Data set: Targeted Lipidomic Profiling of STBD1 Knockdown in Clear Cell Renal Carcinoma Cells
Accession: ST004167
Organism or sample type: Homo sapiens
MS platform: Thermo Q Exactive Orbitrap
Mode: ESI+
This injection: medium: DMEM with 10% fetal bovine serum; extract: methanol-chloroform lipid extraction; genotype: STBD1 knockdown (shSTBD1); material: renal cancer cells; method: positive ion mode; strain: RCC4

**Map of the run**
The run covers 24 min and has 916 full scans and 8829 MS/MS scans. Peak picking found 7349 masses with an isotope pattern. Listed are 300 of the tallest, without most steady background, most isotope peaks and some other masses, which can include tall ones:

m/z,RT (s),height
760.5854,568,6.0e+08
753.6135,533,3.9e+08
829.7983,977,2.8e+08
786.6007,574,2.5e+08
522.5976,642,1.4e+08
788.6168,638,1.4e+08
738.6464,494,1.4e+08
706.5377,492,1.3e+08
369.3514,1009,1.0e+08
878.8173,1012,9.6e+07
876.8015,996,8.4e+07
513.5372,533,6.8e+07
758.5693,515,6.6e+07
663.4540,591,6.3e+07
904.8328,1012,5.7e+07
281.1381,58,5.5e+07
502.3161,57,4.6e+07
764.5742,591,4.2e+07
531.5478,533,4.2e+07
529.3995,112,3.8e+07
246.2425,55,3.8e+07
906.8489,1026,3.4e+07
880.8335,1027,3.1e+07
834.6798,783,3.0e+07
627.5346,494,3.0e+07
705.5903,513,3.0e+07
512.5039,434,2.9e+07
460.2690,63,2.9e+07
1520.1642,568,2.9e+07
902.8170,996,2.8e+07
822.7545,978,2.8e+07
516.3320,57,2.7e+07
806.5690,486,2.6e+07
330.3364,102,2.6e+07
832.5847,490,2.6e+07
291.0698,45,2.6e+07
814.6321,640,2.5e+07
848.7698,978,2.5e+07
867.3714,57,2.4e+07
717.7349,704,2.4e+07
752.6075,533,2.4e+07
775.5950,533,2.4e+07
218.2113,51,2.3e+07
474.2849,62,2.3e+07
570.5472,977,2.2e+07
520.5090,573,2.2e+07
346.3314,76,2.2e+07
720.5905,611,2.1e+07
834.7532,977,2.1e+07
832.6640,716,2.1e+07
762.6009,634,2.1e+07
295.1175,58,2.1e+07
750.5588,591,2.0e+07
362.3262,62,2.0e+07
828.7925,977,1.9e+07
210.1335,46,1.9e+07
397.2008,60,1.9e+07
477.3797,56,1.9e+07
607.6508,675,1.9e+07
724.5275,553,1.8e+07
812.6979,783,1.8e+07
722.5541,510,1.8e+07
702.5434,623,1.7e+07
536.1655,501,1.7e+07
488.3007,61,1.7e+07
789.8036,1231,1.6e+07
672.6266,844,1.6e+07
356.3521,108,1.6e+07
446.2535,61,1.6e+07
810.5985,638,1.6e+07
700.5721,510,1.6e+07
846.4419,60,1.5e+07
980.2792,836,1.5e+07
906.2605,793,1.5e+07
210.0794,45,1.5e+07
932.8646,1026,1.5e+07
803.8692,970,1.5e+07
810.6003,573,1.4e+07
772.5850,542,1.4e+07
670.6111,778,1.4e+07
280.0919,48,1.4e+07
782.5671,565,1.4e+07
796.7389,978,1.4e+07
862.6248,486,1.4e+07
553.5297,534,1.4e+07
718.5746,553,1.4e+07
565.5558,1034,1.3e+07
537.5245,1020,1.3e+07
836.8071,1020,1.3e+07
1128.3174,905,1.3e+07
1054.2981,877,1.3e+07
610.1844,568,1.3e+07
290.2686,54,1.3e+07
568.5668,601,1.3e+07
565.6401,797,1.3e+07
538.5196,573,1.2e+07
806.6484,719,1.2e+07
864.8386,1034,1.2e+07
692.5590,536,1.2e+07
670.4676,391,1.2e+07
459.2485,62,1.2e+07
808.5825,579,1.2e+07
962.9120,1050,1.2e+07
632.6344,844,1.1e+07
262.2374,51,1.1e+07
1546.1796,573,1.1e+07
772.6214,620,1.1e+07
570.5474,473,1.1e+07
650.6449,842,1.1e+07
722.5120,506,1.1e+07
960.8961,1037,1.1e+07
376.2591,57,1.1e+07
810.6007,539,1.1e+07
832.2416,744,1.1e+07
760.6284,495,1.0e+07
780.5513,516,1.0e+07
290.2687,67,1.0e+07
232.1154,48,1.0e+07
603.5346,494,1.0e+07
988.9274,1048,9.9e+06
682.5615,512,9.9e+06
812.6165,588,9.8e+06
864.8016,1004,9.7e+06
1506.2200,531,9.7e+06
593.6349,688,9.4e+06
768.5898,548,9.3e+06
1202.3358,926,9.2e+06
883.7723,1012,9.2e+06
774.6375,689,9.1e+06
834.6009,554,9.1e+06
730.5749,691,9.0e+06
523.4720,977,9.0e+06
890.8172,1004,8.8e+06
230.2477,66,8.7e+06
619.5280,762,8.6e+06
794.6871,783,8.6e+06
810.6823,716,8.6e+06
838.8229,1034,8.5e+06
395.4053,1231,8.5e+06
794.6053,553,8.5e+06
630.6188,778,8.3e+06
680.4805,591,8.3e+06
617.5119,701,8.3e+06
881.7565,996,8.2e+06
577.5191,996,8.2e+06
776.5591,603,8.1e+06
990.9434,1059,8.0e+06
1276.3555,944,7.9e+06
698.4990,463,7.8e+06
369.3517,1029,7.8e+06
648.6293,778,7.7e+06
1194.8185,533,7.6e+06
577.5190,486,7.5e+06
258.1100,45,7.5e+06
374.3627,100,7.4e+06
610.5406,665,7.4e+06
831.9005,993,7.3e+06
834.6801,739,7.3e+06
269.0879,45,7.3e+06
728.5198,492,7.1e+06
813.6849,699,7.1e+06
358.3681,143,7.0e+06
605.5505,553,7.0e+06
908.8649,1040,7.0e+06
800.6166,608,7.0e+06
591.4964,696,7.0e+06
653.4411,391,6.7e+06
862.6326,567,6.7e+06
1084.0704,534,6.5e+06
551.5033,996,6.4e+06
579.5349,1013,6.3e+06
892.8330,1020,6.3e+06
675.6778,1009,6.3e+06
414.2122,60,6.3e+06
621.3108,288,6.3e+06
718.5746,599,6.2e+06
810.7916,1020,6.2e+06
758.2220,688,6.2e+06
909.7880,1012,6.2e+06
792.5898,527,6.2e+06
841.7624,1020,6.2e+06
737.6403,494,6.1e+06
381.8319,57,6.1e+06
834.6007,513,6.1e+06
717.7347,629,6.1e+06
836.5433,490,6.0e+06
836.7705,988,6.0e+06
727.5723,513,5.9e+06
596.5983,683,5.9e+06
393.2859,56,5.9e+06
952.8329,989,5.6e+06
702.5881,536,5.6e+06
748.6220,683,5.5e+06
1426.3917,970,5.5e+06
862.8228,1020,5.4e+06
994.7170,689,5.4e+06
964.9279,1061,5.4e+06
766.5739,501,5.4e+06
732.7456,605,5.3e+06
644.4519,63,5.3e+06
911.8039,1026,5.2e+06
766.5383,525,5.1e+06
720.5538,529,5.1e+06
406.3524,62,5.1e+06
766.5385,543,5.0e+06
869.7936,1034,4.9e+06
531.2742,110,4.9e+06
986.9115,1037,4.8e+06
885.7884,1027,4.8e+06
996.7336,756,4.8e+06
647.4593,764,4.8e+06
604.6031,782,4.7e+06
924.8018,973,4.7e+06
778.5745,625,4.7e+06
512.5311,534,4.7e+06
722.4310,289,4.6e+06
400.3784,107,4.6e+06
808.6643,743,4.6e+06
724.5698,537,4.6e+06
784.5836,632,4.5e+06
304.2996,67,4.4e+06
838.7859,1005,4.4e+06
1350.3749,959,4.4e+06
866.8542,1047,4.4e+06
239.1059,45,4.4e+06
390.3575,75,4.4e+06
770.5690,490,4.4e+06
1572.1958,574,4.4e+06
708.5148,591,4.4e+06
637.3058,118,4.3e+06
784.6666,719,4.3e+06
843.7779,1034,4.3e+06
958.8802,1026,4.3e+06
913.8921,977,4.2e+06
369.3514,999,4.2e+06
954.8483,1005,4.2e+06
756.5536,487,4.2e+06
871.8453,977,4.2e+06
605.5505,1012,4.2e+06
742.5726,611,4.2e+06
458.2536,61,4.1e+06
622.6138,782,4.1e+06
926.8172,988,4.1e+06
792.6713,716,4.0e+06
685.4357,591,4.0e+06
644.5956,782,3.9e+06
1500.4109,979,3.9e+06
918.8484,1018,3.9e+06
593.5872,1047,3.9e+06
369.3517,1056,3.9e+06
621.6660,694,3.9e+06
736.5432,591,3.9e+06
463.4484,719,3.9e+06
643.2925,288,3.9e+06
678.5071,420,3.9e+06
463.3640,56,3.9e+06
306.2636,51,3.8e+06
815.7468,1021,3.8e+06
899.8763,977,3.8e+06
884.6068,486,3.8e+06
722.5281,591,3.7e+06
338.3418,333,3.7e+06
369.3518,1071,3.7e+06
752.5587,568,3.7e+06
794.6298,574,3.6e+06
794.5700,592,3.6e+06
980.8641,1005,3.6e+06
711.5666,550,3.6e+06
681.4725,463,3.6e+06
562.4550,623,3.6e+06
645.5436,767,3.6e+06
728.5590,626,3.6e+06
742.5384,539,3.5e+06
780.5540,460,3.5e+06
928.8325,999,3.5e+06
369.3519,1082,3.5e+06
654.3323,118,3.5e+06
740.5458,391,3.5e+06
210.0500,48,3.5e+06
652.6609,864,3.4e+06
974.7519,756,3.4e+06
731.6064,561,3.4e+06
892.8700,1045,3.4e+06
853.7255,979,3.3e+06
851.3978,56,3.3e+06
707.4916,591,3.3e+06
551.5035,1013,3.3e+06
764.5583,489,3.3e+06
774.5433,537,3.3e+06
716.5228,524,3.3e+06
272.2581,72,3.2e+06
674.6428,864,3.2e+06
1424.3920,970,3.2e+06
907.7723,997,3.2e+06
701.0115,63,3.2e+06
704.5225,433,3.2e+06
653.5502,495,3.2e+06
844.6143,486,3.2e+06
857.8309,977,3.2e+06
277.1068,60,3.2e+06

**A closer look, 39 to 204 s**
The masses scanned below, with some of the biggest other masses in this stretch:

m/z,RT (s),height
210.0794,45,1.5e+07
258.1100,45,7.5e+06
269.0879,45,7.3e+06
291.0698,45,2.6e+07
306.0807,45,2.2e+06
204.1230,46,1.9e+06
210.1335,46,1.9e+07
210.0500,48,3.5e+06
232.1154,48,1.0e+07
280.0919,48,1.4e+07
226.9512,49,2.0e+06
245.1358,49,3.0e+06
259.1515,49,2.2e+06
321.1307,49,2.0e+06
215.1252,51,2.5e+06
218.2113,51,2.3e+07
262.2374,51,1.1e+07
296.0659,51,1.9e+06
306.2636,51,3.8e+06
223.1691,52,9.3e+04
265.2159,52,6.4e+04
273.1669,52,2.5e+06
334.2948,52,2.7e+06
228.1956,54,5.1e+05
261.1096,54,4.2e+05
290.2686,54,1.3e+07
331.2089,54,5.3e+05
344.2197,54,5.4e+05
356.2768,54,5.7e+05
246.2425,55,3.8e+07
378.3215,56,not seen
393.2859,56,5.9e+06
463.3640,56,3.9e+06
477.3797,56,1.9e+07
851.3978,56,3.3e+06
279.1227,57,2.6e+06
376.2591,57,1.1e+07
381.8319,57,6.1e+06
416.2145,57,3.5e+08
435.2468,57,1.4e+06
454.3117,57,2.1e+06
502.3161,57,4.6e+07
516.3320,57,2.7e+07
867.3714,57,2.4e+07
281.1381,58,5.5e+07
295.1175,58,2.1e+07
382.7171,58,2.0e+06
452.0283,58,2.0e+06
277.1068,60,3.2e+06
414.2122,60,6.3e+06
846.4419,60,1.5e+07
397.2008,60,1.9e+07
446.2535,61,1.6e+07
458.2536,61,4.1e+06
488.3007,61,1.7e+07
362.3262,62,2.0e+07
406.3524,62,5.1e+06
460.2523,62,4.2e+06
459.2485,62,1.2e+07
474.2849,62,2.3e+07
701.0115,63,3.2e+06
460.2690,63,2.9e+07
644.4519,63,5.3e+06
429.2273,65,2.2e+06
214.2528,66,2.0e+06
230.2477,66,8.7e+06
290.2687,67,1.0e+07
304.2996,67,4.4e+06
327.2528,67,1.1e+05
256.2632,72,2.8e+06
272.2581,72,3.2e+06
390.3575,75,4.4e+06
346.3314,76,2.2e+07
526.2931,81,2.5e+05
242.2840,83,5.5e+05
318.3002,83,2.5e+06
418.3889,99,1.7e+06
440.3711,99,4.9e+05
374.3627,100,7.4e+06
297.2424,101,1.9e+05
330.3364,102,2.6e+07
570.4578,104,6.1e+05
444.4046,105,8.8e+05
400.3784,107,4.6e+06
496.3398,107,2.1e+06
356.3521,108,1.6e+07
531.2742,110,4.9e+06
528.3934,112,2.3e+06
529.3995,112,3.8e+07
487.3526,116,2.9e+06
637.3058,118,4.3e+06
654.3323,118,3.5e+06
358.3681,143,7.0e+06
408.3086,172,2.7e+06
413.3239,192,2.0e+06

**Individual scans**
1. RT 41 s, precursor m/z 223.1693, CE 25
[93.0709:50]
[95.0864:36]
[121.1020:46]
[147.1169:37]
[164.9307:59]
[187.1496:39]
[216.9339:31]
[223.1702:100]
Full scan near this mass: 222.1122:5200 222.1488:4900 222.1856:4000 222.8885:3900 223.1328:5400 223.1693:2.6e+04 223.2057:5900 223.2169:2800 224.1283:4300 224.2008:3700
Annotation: Ion formula probably C14H23O2+.

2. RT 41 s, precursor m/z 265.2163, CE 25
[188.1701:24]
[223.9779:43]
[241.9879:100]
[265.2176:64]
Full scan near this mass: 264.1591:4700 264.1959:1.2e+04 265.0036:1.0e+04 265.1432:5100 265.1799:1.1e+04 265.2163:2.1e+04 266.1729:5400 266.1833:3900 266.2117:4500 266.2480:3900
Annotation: Ion formula probably C17H29O2+. Another ion of the same compound would help confirm this. The spectrum may be mixed.

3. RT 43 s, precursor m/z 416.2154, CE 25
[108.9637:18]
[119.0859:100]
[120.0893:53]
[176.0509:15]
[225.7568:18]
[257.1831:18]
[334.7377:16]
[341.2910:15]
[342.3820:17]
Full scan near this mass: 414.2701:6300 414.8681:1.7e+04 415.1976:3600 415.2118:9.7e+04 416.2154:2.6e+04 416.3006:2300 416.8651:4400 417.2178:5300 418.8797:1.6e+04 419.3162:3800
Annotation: Composition C24H31O6+; not identified further. The selected precursor is its M+1 isotope peak.

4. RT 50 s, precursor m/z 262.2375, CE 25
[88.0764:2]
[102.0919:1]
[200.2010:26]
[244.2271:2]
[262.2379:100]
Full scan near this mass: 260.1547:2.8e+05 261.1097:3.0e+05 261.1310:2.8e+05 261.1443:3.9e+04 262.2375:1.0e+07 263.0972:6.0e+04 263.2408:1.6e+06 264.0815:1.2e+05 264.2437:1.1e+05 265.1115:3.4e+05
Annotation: [M+H]+ of C14H31NO3; best candidate, uncertain: 2-[2-(2-hydroxyethoxy)ethyl-octylamino]ethanol, CCCCCCCCN(CCO)CCOCCO. Class: Organonitrogen compounds.
Candidates for C14H31NO3 [M+H]+, with the chance of each: 2-[2-(2-hydroxyethoxy)ethyl-octylamino]ethanol, CCCCCCCCN(CCO)CCOCCO, p=0.69; something else, p=0.31

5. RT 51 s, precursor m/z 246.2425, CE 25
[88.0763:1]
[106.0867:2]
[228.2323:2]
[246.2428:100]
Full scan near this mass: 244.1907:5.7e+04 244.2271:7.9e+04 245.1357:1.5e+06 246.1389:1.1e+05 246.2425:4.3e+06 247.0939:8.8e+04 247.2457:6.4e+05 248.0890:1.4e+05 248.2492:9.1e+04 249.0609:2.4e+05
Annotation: Composition C14H32NO2+; not identified further.

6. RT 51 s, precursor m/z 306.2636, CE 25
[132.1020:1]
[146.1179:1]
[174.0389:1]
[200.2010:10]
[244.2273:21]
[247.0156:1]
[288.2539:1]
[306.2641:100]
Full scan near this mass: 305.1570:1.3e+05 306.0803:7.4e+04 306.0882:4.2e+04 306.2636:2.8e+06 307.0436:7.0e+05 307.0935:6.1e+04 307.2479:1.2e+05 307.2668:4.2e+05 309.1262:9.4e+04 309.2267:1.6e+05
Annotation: Ion formula probably C16H36NO4+.

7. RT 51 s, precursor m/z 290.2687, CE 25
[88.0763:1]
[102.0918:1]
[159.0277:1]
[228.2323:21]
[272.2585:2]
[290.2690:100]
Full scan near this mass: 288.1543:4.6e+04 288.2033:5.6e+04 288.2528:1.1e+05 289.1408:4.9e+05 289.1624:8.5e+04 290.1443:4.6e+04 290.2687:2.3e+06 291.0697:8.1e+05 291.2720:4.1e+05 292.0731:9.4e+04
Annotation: Composition C16H36NO3+; not identified further.

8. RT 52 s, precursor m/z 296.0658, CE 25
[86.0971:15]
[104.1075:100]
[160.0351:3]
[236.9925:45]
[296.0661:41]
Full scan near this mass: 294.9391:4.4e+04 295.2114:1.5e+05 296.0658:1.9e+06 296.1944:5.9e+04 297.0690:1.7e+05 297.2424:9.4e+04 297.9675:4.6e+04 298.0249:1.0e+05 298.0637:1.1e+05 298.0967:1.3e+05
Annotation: Assigned product ions: 104.1075 C5H14NO+, 86.0971 C5H12N+. C8H20NO6P, seen as [M+K]+; assigned to Glycero-3-phosphocholine, C[N+](C)(C)CCOP(=O)([O-])OCC(O)CO. Class: Glycerophospholipids.
Candidates for C8H20NO6P [M+K]+, with the chance of each: Glycero-3-phosphocholine, C[N+](C)(C)CCOP(=O)([O-])OCC(O)CO, p=0.95; something else, p=0.05

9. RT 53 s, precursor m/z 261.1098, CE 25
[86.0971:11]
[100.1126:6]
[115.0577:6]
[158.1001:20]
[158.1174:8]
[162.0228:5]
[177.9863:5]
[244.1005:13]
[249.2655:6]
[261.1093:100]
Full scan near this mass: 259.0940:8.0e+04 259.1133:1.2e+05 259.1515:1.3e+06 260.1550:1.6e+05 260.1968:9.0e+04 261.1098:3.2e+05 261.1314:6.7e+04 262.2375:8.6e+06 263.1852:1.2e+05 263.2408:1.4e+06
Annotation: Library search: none. Formula: undetermined. Low-mass fragments fit 100.1126 C6H14N+, 86.0971 C5H12N+. Commonly read as 86.0971 (leucine or isoleucine immonium), though other structures fit.

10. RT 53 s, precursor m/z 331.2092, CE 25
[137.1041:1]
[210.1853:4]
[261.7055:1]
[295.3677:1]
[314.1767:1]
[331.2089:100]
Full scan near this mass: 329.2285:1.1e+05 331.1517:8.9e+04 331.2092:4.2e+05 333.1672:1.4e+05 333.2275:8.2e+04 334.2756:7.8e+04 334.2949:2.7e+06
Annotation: Composition C15H32NaO6+; not identified further. Another ion of the same compound would help confirm this.

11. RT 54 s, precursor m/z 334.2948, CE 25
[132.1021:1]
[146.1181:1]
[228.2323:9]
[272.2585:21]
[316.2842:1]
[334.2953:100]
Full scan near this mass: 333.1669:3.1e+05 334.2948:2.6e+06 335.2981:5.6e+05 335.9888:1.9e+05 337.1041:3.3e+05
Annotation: Likely formula C18H39NO4 ([M+H]+, ion C18H40NO4+).

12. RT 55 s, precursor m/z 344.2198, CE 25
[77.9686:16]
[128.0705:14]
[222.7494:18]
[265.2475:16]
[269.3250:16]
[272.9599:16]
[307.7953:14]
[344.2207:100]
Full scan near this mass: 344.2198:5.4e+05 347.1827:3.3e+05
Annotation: Ion formula probably C16H35KNO4+. Another ion of the same compound would help confirm this.

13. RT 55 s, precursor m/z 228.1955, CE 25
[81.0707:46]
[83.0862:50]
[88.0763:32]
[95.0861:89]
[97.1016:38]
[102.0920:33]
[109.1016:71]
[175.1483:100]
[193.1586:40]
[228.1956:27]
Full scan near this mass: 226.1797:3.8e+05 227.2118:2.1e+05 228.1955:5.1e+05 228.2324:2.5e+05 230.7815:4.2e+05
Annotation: Fragments: 175.1483 C13H19+, 109.1016 C8H13+, 95.0861 C7H11+, 83.0862 C6H11+. Composition C13H26NO2+; not identified further. Class: Fatty Acyls.

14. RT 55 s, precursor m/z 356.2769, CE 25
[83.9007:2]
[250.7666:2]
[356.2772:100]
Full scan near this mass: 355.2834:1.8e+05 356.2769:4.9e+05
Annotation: Comes out with scan 11, and the two masses fit one molecule, C18H39NO4, as [M+H]+ there and [M+Na]+ here. That would make the ion C18H39NNaO4+.

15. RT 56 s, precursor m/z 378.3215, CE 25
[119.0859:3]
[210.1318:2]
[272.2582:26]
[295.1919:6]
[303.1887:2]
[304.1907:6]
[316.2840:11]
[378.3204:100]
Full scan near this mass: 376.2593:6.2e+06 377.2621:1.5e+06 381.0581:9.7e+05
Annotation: Composition C20H44NO5+; not identified further. This scan alone may not settle the call.

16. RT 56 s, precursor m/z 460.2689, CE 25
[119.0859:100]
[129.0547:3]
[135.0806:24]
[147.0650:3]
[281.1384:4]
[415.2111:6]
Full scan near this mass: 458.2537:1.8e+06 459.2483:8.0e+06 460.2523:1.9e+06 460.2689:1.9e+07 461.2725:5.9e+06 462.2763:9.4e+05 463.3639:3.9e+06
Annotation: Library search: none. Formula: undetermined. Low-mass fragments fit 135.0806 C9H11O+, 119.0859 C9H11+.

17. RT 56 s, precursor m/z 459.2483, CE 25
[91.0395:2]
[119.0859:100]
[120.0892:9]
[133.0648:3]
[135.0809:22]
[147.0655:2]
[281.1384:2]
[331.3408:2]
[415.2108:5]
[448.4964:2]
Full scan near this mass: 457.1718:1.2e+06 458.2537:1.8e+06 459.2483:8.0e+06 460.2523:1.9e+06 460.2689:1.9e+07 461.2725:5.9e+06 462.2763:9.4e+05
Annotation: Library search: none. Formula candidates: C25H35N2O6+, score 0.14. Low-mass fragments fit 135.0809 C9H11O+, 119.0859 C9H11+.

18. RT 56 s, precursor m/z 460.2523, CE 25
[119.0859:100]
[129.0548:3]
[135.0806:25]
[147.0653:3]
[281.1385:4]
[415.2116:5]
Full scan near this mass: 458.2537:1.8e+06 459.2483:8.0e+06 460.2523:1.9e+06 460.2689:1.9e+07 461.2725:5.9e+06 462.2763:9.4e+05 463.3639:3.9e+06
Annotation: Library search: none. Formula: undetermined. Low-mass fragments fit 135.0806 C9H11O+, 119.0859 C9H11+. The spectrum may be mixed.

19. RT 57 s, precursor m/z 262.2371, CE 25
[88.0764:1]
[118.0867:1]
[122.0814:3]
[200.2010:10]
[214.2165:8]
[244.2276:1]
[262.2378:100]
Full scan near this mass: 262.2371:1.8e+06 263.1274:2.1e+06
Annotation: [M+H]+ of C14H31NO3; best candidate, uncertain: 2-[2-(2-hydroxyethoxy)ethyl-octylamino]ethanol, CCCCCCCCN(CCO)CCOCCO. This scan alone may not settle the call.
Candidates for C14H31NO3 [M+H]+, with the chance of each: 2-[2-(2-hydroxyethoxy)ethyl-octylamino]ethanol, CCCCCCCCN(CCO)CCOCCO, p=0.54; something else, p=0.46

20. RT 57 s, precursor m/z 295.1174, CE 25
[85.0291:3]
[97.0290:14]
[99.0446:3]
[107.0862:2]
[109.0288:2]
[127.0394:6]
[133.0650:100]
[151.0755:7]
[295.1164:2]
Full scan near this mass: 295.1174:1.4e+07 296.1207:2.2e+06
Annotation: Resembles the [M+H-H2O]+ spectrum of 1-O-trans-cinnamoyl-beta-D-glucopyranose (O=C(C=Cc1ccccc1)OC1OC(CO)C(O)C(O)C1O, m/z 293.1020); the precursor differs by +H2. Ion formula C15H19O6+. The scaffold is a hypothesis.

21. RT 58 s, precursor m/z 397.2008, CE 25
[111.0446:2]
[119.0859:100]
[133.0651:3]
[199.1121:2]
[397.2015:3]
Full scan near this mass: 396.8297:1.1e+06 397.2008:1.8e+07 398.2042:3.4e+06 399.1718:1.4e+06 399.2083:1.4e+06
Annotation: Composition C24H29O5+; not identified further.

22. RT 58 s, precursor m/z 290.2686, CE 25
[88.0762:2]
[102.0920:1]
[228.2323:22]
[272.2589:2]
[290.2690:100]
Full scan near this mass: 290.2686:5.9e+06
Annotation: Composition C16H36NO3+; not identified further.

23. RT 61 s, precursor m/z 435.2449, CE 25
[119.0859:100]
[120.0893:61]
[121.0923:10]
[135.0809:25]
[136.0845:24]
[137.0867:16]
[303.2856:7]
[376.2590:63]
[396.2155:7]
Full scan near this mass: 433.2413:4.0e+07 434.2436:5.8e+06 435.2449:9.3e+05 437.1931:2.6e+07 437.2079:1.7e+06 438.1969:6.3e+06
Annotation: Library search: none. Formula: undetermined. Low-mass fragments fit 135.0809 C9H11O+, 119.0859 C9H11+.

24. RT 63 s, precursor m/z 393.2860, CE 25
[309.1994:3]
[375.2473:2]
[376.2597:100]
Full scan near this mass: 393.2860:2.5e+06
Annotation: Ion formula probably C21H37N4O3+. Another ion of the same compound would help confirm this.

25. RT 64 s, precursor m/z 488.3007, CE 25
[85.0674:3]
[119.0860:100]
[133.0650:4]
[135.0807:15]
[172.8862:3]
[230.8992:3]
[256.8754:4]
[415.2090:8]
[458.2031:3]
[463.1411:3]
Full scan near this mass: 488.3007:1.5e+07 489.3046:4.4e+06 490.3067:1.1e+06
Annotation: Ion formula probably C28H42NO6+. This scan alone may not settle the call.

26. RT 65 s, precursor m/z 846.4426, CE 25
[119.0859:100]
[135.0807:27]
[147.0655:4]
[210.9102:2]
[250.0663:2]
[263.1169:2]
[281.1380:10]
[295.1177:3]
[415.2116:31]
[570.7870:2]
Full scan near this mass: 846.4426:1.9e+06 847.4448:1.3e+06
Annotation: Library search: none. Formula: undetermined. Low-mass fragments fit 135.0807 C9H11O+, 119.0859 C9H11+.

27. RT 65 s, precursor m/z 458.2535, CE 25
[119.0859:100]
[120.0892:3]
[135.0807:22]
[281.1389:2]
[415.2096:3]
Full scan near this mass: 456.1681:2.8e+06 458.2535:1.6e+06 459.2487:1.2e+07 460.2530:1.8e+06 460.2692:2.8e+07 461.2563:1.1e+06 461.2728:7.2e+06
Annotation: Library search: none. Formula candidates: C26H36NO6+, score 0.84. Low-mass fragments fit 135.0807 C9H11O+, 119.0859 C9H11+.

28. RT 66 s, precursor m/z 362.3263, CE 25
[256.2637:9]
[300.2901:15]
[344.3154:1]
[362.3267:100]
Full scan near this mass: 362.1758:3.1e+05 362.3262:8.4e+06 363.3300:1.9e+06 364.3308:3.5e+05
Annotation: Composition C20H44NO4+; not identified further.

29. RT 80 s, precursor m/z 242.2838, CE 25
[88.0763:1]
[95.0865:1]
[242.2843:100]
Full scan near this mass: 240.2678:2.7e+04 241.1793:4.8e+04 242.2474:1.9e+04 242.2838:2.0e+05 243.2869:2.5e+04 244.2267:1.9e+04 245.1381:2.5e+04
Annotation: Ion formula probably C16H36N+. This scan alone may not settle the call.

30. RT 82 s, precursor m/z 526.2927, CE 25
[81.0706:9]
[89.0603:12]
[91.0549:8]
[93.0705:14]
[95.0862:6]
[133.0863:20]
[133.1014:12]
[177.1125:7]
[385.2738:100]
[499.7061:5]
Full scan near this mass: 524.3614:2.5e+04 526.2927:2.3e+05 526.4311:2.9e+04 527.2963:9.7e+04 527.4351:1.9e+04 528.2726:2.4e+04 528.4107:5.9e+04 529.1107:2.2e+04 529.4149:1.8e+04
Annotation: Assigned product ions: 133.1014 C10H13+, 95.0862 C7H11+, 93.0705 C7H9+, 91.0549 C7H7+, 81.0706 C6H9+. LPE 22:6, C27H44NO7P, [M+H]+; lysophosphatidylethanolamine by its class-specific fragments. Double-bond position and branching are not determined.

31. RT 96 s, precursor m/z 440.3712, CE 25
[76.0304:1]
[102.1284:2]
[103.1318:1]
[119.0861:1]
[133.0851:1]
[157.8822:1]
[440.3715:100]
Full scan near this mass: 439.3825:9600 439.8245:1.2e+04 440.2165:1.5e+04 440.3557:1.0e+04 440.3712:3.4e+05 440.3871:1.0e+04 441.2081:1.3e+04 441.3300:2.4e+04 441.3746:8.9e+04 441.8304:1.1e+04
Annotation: [M+Na]+ of C24H51NO4; a weak lead is CCCCCCCCCCCCCCCCN(CCOCCO)CCOCCO or something close to it. Another ion of the same compound would help confirm this.

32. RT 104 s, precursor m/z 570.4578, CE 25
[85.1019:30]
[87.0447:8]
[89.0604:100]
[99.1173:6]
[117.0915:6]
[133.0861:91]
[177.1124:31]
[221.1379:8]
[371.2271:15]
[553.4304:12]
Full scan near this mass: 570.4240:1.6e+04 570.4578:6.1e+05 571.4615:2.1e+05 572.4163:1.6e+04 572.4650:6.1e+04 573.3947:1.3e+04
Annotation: Likely formula C29H60O9 ([M+NH4]+, ion C29H64NO9+). Class: Organooxygen compounds.
Candidates for C29H60O9 [M+NH4]+, with the chance of each: CCCCCCCCCCCC(C)OCCOCCOCCOCCOCCOCCOCCOCCO, p=0.26; CCCCCCCCCCCCCOCCOCCOCCOCCOCCOCCOCCOCCO, p=0.14; CCCCCCCCCCC(CC)OCCOCCOCCOCCOCCOCCOCCOCCO (in silico), p=0.04; CCCCCCC(CCCCCC)OCCOCCOCCOCCOCCOCCOCCOCCO (in silico), p=0.03; something else, p=0.53

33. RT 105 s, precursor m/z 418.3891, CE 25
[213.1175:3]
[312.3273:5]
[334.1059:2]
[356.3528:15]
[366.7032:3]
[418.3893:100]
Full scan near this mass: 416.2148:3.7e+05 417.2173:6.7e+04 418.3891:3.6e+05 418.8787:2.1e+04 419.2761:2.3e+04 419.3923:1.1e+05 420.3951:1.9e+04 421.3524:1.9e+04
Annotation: Appears at about the same time as scan 31, and the two masses fit one molecule, C24H51NO4, as [M+Na]+ there and [M+H]+ here. So this ion is probably C24H52NO4+.

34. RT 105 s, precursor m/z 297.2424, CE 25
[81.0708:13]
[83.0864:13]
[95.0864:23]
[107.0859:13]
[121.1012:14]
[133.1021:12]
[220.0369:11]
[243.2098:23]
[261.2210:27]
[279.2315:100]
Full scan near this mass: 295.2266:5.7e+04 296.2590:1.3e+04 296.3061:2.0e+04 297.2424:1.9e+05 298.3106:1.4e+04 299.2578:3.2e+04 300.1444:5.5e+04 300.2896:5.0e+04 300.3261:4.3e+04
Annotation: Composition C18H33O3+; not identified further. Another ion of the same compound would help confirm this.

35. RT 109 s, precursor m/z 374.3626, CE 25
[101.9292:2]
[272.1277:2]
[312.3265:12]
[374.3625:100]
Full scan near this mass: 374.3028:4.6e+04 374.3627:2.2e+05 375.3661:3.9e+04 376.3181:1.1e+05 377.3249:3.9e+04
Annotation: Composition C22H48NO3+; not identified further. This scan alone may not settle the call.

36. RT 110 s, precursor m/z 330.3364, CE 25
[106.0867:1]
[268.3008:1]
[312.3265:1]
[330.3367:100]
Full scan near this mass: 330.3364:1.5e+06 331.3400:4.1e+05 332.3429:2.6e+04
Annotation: Peaks explained: 268.3008 C18H38N+, 106.0867 C4H12NO2+. Composition C20H44NO2+; not identified further.

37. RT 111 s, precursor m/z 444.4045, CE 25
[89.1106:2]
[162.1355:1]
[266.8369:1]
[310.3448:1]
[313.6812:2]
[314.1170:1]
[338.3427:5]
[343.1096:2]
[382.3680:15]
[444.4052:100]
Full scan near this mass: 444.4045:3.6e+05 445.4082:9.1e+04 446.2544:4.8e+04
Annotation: Composition C26H54NO4+; not identified further. This scan alone may not settle the call.

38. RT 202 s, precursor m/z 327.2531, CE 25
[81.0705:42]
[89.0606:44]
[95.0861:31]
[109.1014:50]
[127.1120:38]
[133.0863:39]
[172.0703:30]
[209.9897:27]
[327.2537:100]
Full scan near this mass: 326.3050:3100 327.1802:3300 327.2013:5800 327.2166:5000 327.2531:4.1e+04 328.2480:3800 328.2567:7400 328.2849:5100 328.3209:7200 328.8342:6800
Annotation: Assigned ions: 109.1014 C8H13+, 81.0705 C6H9+. Composition C19H35O4+; not identified further.

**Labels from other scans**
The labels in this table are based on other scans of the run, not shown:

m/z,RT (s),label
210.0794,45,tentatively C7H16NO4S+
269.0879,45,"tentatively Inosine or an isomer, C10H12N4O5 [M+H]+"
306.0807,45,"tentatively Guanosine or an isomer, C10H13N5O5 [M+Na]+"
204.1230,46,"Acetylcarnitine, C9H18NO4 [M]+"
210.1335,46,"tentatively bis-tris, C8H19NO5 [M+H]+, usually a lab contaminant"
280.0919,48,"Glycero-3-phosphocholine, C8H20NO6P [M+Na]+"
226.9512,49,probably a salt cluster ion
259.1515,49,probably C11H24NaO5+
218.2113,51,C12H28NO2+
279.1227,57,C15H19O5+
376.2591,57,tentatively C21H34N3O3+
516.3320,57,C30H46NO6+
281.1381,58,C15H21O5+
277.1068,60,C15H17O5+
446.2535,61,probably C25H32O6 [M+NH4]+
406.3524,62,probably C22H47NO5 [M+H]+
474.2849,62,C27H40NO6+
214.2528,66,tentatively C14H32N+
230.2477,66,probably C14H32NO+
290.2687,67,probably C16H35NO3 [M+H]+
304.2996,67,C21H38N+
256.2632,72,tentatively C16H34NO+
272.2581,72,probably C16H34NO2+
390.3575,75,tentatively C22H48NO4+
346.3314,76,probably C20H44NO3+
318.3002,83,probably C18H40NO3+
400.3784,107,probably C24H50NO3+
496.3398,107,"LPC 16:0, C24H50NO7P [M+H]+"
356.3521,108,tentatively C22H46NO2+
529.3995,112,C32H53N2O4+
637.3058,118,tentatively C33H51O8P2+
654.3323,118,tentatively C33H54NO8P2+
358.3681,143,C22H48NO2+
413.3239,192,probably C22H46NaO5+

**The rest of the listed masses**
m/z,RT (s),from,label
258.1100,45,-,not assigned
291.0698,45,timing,probably [M+Na]+ of the molecule that gives 269.0879 (tentatively Inosine or an isomer)
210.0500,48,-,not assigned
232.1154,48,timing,"probably [M+Na]+ of the molecule that gives 210.1335 (tentatively bis-tris), usually a lab contaminant"
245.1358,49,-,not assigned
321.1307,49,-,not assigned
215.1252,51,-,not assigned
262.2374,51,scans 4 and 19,"tentatively 2-[2-(2-hydroxyethoxy)ethyl-octylamino]ethanol, C14H31NO3 [M+H]+, usually a lab contaminant"
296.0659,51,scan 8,"Glycero-3-phosphocholine, C8H20NO6P [M+K]+"
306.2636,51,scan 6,tentatively C16H36NO4+
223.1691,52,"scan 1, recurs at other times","tentatively C14H23O2+ (perhaps background, or a peak's tail)"
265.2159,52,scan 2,tentatively C17H29O2+ (the spectrum may be mixed)
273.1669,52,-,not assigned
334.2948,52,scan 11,probably C18H39NO4 [M+H]+
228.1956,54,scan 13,C13H26NO2+
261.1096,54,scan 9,not assigned
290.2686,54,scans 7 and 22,probably C16H36NO3+
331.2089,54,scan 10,probably C15H32NaO6+
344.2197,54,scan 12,tentatively C16H35KNO4+
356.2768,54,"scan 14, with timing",probably [M+Na]+ of the molecule that gives 334.2948 (C18H39NO4)
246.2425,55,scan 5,C14H32NO2+
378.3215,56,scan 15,"probably C20H44NO5+ (not in the survey scan, so doubtful)"
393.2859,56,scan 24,tentatively C21H37N4O3+
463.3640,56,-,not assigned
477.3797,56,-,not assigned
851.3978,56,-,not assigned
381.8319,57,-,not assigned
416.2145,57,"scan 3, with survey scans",probably an isotope peak of 415.2112
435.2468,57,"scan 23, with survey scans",probably an isotope peak of 432.2379
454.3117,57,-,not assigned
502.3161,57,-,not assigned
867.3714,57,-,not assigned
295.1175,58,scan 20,C15H19O6+
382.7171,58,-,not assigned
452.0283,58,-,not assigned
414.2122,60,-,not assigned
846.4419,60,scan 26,not assigned
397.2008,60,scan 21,C24H29O5+
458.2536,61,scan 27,not assigned
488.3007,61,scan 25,tentatively C28H42NO6+
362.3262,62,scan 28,probably C20H44NO4+
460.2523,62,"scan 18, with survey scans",probably an isotope peak of 458.2536
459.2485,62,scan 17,not assigned
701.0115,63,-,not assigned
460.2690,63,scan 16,not assigned
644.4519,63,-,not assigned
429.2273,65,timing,probably [M+H]+ of the molecule that gives 446.2535 (C25H32O6)
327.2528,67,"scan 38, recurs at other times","C19H35O4+ (perhaps background, or a peak's tail)"
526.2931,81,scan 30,"LPE 22:6, C27H44NO7P [M+H]+"
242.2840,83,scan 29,"tentatively C16H36N+, in a PEG-type series, so probably a contaminant"
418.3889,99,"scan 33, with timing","probably [M+H]+ of the molecule that gives 440.3711 (tentatively CCCCCCCCCCCCCCCCN(CCOCCO)CCOCCO or an isomer), usually a lab contaminant"
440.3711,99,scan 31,"tentatively CCCCCCCCCCCCCCCCN(CCOCCO)CCOCCO or an isomer, C24H51NO4 [M+Na]+, usually a lab contaminant"
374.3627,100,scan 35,"probably C22H48NO3+, in a PEG-type series, so probably a contaminant"
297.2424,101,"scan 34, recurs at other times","probably C18H33O3+ (perhaps background, or a peak's tail)"
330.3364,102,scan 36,"C20H44NO2+, in a PEG-type series, so probably a contaminant"
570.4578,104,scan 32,probably C29H60O9 [M+NH4]+
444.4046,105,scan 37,probably C26H54NO4+
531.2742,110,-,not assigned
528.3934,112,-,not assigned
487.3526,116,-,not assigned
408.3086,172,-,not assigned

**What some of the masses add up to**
- At 45 s, 2 masses probably come from one molecule, tentatively Inosine or an isomer (C10H12N4O5): 269.0879 [M+H]+ and 291.0698 [M+Na]+.
- At 46 s, 2 masses probably come from one molecule, tentatively bis-tris (C8H19NO5), usually a lab contaminant: 210.1335 [M+H]+ and 232.1154 [M+Na]+.
- At 52 s, 2 masses probably come from one molecule, C18H39NO4: 334.2948 [M+H]+ and 356.2768 [M+Na]+.
- At 61 s, 2 masses probably come from one molecule, C25H32O6: 446.2535 [M+NH4]+ and 429.2273 [M+H]+.
- At 99 s, 2 masses probably come from one molecule, tentatively CCCCCCCCCCCCCCCCN(CCOCCO)CCOCCO or an isomer (C24H51NO4), usually a lab contaminant: 440.3711 [M+Na]+ and 418.3889 [M+H]+.